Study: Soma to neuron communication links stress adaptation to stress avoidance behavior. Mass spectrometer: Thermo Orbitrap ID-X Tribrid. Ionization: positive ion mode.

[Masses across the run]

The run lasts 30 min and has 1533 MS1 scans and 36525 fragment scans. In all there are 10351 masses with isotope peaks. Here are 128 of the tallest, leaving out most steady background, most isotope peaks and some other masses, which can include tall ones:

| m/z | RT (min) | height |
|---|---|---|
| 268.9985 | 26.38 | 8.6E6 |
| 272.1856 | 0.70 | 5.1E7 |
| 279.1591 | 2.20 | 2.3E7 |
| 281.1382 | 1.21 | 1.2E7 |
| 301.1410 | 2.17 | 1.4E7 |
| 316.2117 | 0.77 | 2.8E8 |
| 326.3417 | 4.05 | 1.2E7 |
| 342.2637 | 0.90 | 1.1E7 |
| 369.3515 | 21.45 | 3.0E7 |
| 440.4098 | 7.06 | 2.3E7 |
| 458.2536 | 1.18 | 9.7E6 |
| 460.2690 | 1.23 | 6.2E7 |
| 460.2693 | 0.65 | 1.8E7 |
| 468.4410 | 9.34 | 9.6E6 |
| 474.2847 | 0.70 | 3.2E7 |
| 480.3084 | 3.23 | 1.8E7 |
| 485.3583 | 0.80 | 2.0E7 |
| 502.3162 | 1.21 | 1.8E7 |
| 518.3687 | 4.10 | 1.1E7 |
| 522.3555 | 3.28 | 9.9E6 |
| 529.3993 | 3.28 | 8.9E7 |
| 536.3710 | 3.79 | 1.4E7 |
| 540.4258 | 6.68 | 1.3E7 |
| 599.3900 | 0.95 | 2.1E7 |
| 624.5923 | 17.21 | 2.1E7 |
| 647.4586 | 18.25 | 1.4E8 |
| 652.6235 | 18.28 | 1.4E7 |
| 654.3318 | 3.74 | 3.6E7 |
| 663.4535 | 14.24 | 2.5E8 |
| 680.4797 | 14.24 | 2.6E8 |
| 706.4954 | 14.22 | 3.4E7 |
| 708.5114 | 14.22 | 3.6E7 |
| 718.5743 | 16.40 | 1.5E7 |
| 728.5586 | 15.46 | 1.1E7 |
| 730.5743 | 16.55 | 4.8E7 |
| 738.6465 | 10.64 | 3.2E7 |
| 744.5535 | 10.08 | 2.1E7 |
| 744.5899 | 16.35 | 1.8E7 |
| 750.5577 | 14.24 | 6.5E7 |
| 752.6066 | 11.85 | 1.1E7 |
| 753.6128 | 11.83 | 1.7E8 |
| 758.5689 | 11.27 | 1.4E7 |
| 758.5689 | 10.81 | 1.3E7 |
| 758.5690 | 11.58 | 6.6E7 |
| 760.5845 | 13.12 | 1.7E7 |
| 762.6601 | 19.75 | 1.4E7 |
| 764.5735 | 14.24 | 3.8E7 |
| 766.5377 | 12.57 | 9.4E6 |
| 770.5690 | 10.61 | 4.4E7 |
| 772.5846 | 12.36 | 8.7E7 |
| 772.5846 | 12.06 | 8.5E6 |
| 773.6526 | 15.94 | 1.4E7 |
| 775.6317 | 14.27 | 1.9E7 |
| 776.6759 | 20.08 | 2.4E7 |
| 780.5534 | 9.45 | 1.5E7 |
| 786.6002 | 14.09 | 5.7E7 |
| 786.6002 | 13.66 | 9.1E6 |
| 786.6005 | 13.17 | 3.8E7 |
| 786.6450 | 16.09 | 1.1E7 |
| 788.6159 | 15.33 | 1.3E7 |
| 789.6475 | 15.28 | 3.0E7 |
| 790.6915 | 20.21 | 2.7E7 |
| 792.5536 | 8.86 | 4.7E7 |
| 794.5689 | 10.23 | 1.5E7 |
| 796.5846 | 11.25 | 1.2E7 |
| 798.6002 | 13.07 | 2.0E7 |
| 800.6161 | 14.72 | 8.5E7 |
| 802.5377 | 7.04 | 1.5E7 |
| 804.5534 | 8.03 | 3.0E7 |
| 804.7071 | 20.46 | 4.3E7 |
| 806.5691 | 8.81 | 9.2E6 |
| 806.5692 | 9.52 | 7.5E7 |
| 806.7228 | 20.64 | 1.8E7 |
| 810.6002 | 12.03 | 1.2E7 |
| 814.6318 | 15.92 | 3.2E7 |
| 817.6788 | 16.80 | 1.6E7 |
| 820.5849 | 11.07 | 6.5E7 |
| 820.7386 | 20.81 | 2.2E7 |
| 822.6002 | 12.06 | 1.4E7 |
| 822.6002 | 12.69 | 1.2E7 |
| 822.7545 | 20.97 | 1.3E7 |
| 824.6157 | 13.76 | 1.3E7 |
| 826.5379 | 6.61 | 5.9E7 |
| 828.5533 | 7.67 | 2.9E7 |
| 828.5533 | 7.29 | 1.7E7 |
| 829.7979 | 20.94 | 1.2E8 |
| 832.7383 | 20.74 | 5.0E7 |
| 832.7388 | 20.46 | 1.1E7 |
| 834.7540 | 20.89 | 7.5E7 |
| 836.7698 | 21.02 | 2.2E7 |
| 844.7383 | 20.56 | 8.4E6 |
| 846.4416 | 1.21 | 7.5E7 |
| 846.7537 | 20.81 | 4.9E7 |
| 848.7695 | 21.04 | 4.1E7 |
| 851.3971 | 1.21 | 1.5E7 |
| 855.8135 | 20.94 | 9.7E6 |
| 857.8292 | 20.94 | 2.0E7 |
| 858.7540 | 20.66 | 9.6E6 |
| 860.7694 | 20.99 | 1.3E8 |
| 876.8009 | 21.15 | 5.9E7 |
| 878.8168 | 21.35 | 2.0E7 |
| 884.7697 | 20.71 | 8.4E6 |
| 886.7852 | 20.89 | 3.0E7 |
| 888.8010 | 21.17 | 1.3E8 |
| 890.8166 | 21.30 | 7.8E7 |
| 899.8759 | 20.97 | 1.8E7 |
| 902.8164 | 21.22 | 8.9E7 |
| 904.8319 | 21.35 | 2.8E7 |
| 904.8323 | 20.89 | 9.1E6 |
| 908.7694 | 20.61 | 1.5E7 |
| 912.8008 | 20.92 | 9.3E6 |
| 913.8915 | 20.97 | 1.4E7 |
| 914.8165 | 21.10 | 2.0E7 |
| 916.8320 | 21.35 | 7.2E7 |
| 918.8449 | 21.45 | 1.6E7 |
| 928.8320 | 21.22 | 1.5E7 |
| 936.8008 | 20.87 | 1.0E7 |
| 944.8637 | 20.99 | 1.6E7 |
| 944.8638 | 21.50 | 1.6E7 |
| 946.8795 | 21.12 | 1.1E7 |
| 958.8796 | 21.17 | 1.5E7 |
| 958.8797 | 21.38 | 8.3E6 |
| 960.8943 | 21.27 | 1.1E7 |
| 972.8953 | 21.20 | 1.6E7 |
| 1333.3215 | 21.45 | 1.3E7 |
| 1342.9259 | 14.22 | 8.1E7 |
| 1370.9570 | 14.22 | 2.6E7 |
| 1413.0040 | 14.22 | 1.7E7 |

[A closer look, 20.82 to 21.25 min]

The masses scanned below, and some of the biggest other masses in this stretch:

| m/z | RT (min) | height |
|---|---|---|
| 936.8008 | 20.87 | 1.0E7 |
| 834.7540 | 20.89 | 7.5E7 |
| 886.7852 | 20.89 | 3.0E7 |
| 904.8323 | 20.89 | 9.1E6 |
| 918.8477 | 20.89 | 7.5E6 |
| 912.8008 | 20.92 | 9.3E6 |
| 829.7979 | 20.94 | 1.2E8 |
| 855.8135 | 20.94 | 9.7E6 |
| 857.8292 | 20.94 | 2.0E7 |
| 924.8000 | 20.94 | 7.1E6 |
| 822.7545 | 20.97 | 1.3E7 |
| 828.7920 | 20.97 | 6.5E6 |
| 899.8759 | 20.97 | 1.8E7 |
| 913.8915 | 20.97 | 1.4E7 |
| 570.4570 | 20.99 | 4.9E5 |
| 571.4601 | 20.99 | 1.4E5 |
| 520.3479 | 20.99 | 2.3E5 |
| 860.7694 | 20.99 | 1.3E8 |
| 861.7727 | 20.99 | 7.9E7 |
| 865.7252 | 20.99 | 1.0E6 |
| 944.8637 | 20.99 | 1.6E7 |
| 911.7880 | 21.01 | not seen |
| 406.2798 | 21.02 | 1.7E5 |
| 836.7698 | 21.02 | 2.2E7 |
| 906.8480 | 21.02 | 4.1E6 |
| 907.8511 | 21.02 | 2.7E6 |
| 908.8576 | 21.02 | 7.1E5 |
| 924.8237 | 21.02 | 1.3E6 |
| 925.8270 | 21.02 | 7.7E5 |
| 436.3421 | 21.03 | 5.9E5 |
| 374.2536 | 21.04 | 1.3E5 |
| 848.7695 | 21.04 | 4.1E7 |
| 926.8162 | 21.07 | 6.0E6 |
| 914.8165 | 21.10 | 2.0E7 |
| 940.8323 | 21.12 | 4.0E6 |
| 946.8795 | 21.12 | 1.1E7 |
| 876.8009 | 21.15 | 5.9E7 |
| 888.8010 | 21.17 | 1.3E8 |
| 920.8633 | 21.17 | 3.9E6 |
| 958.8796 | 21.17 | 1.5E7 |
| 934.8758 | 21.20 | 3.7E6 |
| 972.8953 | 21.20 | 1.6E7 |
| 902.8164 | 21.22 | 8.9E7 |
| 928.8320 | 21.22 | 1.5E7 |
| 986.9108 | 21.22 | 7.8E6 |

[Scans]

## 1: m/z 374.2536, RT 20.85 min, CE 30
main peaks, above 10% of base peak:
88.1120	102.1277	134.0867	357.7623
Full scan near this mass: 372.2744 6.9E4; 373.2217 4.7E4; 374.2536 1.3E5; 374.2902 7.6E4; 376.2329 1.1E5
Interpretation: Tentative composition C19H36NO6+. A better scan would help confirm this. Estimated probability 0.83.
Peaks: m/z 102.1277 C6H16N+; m/z 88.1120 C5H14N+

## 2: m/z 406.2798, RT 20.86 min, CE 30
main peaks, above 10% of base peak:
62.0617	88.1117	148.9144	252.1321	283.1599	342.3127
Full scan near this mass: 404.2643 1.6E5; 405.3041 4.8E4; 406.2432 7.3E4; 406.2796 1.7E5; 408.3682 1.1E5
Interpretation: Tentative composition C20H40NO7+. A better scan would help confirm this. Estimated probability 0.71.
Peaks: m/z 88.1117 C5H14N+

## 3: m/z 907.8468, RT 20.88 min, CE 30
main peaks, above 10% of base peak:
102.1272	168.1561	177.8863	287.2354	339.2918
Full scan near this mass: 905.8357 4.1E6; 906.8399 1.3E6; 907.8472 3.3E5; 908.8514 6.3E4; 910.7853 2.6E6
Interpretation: Tentative composition C56H111N2O6+. This ion alone may not settle the call. Estimated probability 0.77.
Peaks: m/z 339.2918 C24H37N+•; m/z 102.1272 C6H16N+

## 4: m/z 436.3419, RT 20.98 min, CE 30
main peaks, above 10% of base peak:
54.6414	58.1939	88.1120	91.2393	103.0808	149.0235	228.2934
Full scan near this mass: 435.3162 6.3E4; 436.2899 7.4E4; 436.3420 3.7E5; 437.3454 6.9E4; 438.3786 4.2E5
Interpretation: Tentative composition C26H46NO4+. Estimated probability 0.86. Likely class: Benzene and substituted derivatives.
Peaks: m/z 149.0235 C8H5O3+

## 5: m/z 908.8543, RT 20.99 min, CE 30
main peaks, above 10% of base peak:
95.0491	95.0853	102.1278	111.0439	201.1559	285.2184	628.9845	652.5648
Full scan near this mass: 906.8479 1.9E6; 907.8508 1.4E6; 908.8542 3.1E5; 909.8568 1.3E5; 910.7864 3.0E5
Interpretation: Tentative composition C57H112NO6+. The selected precursor is its M+2 isotope peak. Estimated probability 0.76.

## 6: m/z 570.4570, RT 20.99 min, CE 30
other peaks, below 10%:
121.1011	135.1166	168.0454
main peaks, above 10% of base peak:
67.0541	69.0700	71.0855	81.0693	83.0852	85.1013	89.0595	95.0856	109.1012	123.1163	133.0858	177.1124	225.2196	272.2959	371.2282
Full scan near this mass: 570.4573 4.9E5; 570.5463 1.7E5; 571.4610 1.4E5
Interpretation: Ion C29H64NO9+, likely [M+NH4]+ of C29H60O9; structure open. Estimated probability 0.86. Likely class: Organooxygen compounds. A better scan would help confirm this.
Peaks: m/z 177.1124 C8H17O4+; m/z 135.1166 C10H15+; m/z 133.0858 C6H13O3+; m/z 123.1163 C9H15+; m/z 121.1011 C9H13+; m/z 109.1012 C8H13+; m/z 95.0856 C7H11+; m/z 89.0595 C4H9O2+; m/z 85.1013 C6H13+; m/z 83.0852 C6H11+; m/z 81.0693 C6H9+; m/z 71.0855 C5H11+; m/z 69.0700 C5H9+; m/z 67.0541 C5H7+
Candidates for C29H60O9 [M+NH4]+, with the chance of each: CCCCCCCCCCCCCOCCOCCOCCOCCOCCOCCOCCOCCO, p=0.29; CC(C)CCCCCCCCCCOCCOCCOCCOCCOCCOCCOCCOCCO, p=0.04; CCCCCCCCCCCCOCC(C)OCCOCCOCCOCCOCCOCCOCCO, p=0.03; other, p=0.64

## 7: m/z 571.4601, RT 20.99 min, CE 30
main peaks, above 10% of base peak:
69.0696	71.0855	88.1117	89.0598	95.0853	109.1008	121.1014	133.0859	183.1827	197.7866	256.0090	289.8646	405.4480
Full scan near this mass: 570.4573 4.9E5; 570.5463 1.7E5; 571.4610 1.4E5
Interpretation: Tentative composition C29H64NO9+. The selected precursor is its M+1 isotope peak. Estimated probability 0.82.

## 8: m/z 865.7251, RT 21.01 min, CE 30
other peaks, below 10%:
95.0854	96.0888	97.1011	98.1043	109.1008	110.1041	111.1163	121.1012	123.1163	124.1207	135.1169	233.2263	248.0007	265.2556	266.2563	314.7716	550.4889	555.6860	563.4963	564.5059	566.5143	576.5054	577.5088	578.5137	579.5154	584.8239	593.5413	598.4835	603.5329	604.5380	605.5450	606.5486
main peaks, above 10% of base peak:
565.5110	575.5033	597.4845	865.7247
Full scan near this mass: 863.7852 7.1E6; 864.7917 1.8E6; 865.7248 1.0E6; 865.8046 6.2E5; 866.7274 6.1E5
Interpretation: The ion is C54H98NaO6+. This ion alone may not settle the call.

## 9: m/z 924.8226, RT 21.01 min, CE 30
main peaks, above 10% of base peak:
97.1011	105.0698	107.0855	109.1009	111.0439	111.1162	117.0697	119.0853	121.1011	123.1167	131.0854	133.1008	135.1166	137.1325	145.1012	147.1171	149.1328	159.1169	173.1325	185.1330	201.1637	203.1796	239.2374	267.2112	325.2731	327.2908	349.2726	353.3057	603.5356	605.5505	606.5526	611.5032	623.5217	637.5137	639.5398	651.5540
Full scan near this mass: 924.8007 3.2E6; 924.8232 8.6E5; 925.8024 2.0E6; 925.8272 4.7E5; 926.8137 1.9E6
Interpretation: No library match. No formula scored well. Low-mass fragments fit 173.1325 C13H17+, 159.1169 C12H15+, 147.1171 C11H15+, 145.1012 C11H13+, 137.1325 C10H17+, 135.1166 C10H15+, 133.1008 C10H13+, 131.0854 C10H11+, 123.1167 C9H15+, 121.1011 C9H13+, 119.0853 C9H11+, 117.0697 C9H9+, 111.0439 C6H7O2+, 109.1009 C8H13+, 107.0855 C8H11+, 105.0698 C8H9+, 97.1011 C7H13+. The spectrum may be mixed.

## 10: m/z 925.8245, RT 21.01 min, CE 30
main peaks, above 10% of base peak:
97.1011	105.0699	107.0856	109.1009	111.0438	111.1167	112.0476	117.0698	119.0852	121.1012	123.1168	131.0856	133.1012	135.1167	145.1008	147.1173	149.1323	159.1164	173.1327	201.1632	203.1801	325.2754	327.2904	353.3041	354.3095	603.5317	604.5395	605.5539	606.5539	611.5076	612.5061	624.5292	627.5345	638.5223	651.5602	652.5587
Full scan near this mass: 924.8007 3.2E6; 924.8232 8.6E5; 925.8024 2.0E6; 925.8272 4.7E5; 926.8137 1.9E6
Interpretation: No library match. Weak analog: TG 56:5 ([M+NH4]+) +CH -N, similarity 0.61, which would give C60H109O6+. No formula scored well. Low-mass fragments fit 173.1327 C13H17+, 159.1164 C12H15+, 149.1323 C11H17+, 145.1008 C11H13+, 135.1167 C10H15+, 133.1012 C10H13+, 131.0856 C10H11+, 123.1168 C9H15+, 121.1012 C9H13+, 119.0852 C9H11+, 117.0698 C9H9+, 111.1167 C8H15+, 111.0438 C6H7O2+, 109.1009 C8H13+, 107.0856 C8H11+, 105.0699 C8H9+, 97.1011 C7H13+. The spectrum may be mixed.

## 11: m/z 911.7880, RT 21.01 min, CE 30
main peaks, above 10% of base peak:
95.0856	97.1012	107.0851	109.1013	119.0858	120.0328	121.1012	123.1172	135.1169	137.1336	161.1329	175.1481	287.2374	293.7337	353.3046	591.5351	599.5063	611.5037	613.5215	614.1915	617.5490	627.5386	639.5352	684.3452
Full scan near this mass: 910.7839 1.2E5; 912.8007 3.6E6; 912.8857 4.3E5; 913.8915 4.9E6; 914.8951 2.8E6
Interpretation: Tentative composition C58H104NO6+.

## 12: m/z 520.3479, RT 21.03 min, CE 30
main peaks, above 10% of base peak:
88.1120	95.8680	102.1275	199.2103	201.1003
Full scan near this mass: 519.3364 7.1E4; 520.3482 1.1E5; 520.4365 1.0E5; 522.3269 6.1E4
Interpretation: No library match. No formula scored well. Low-mass fragments fit 102.1275 C6H16N+, 88.1120 C5H14N+.

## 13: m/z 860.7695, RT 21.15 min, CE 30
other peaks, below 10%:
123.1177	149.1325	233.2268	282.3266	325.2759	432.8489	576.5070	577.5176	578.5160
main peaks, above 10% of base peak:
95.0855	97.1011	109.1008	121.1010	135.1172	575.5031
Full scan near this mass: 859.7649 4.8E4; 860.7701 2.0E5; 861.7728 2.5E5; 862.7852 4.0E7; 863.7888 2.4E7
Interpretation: [M+NH4]+ of TG 51:3, C54H98O6 (rule-based lipid annotation).
Peaks: m/z 577.5176 C37H69O4+; m/z 575.5031 C37H67O4+; m/z 233.2268 C17H29+; m/z 149.1325 C11H17+; m/z 135.1172 C10H15+; m/z 121.1010 C9H13+; m/z 109.1008 C8H13+; m/z 97.1011 C7H13+; m/z 95.0855 C7H11+

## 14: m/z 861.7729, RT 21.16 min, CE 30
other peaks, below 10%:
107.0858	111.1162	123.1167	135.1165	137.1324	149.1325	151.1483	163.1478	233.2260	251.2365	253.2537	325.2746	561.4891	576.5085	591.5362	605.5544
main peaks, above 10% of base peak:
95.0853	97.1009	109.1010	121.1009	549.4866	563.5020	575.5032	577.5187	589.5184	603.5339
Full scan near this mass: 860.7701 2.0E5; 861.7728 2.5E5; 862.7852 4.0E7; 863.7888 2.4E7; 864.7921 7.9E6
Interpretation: Tentative composition C54H102NO6+.

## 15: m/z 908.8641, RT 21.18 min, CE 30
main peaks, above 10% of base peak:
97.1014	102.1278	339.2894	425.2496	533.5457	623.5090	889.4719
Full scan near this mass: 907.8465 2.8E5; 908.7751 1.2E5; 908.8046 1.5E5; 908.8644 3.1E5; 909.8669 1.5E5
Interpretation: The ion is C57H114NO6+. Estimated probability 0.92.
Peaks: m/z 339.2894 C21H39O3+; m/z 97.1014 C7H13+

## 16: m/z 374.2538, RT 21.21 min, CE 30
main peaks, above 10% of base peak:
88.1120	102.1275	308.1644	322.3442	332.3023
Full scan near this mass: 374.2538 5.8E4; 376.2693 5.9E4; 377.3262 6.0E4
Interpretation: Tentative composition C19H36NO6+. A better scan would help confirm this. Estimated probability 0.83.
Peaks: m/z 102.1275 C6H16N+; m/z 88.1120 C5H14N+

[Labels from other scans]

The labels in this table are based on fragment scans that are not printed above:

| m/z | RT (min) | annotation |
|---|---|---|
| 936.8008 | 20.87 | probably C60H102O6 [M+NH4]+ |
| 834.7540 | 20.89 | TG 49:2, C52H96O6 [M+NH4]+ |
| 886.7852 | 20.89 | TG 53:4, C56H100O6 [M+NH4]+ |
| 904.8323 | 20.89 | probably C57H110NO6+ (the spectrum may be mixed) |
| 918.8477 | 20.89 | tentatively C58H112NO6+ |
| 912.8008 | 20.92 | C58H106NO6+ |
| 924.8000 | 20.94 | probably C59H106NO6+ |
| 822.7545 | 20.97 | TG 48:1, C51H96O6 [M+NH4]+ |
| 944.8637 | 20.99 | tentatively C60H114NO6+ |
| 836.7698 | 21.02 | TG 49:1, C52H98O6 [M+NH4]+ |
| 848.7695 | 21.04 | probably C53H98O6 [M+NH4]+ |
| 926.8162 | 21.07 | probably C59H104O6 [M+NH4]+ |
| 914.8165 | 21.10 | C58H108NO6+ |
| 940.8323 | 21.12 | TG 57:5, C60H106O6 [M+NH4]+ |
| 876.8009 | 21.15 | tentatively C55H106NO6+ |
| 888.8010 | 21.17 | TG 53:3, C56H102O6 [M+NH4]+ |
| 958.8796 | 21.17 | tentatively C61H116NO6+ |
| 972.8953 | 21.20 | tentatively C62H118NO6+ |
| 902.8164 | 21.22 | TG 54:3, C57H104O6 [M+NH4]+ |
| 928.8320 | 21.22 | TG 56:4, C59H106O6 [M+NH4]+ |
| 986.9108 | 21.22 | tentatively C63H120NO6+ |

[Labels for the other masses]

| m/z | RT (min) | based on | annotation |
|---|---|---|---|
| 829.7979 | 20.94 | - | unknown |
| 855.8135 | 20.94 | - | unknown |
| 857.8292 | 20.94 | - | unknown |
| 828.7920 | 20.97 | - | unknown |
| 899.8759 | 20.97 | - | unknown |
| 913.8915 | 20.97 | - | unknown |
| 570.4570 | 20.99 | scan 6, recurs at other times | probably C29H60O9 [M+NH4]+ (perhaps background, or a peak's tail) |
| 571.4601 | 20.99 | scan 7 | perhaps an isotope peak of C29H64NO9+ |
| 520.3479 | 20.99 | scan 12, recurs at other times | unknown (perhaps background, or a peak's tail) |
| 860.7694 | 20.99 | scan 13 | TG 51:3, C54H98O6 [M+NH4]+ |
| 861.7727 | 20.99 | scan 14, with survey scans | probably an isotope peak of 860.7694 |
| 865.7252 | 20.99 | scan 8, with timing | probably [M+Na]+ of the molecule that gives 860.7694 (TG 51:3) |
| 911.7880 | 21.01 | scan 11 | perhaps an isotope peak of C58H104NO6+ (not in the survey scan, so doubtful) |
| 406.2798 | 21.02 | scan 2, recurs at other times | tentatively C20H40NO7+ (perhaps background, or a peak's tail) |
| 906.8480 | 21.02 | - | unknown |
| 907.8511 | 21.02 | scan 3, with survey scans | probably an isotope peak of 906.8480, and not the ion that its scan alone suggests |
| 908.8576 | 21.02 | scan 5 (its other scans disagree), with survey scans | probably an isotope peak of 906.8480 |
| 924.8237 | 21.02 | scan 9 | unknown |
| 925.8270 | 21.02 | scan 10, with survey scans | probably an isotope peak of 924.8237 |
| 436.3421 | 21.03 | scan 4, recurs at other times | tentatively C26H46NO4+ (perhaps background, or a peak's tail) |
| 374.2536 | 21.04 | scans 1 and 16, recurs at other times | tentatively C19H36NO6+ (perhaps background, or a peak's tail) |
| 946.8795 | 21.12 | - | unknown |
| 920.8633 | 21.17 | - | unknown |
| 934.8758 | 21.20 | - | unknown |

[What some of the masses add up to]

- At 20.99 min, 2 masses probably come from one molecule, TG 51:3 (C54H98O6): 860.7694 [M+NH4]+ and 865.7252 [M+Na]+.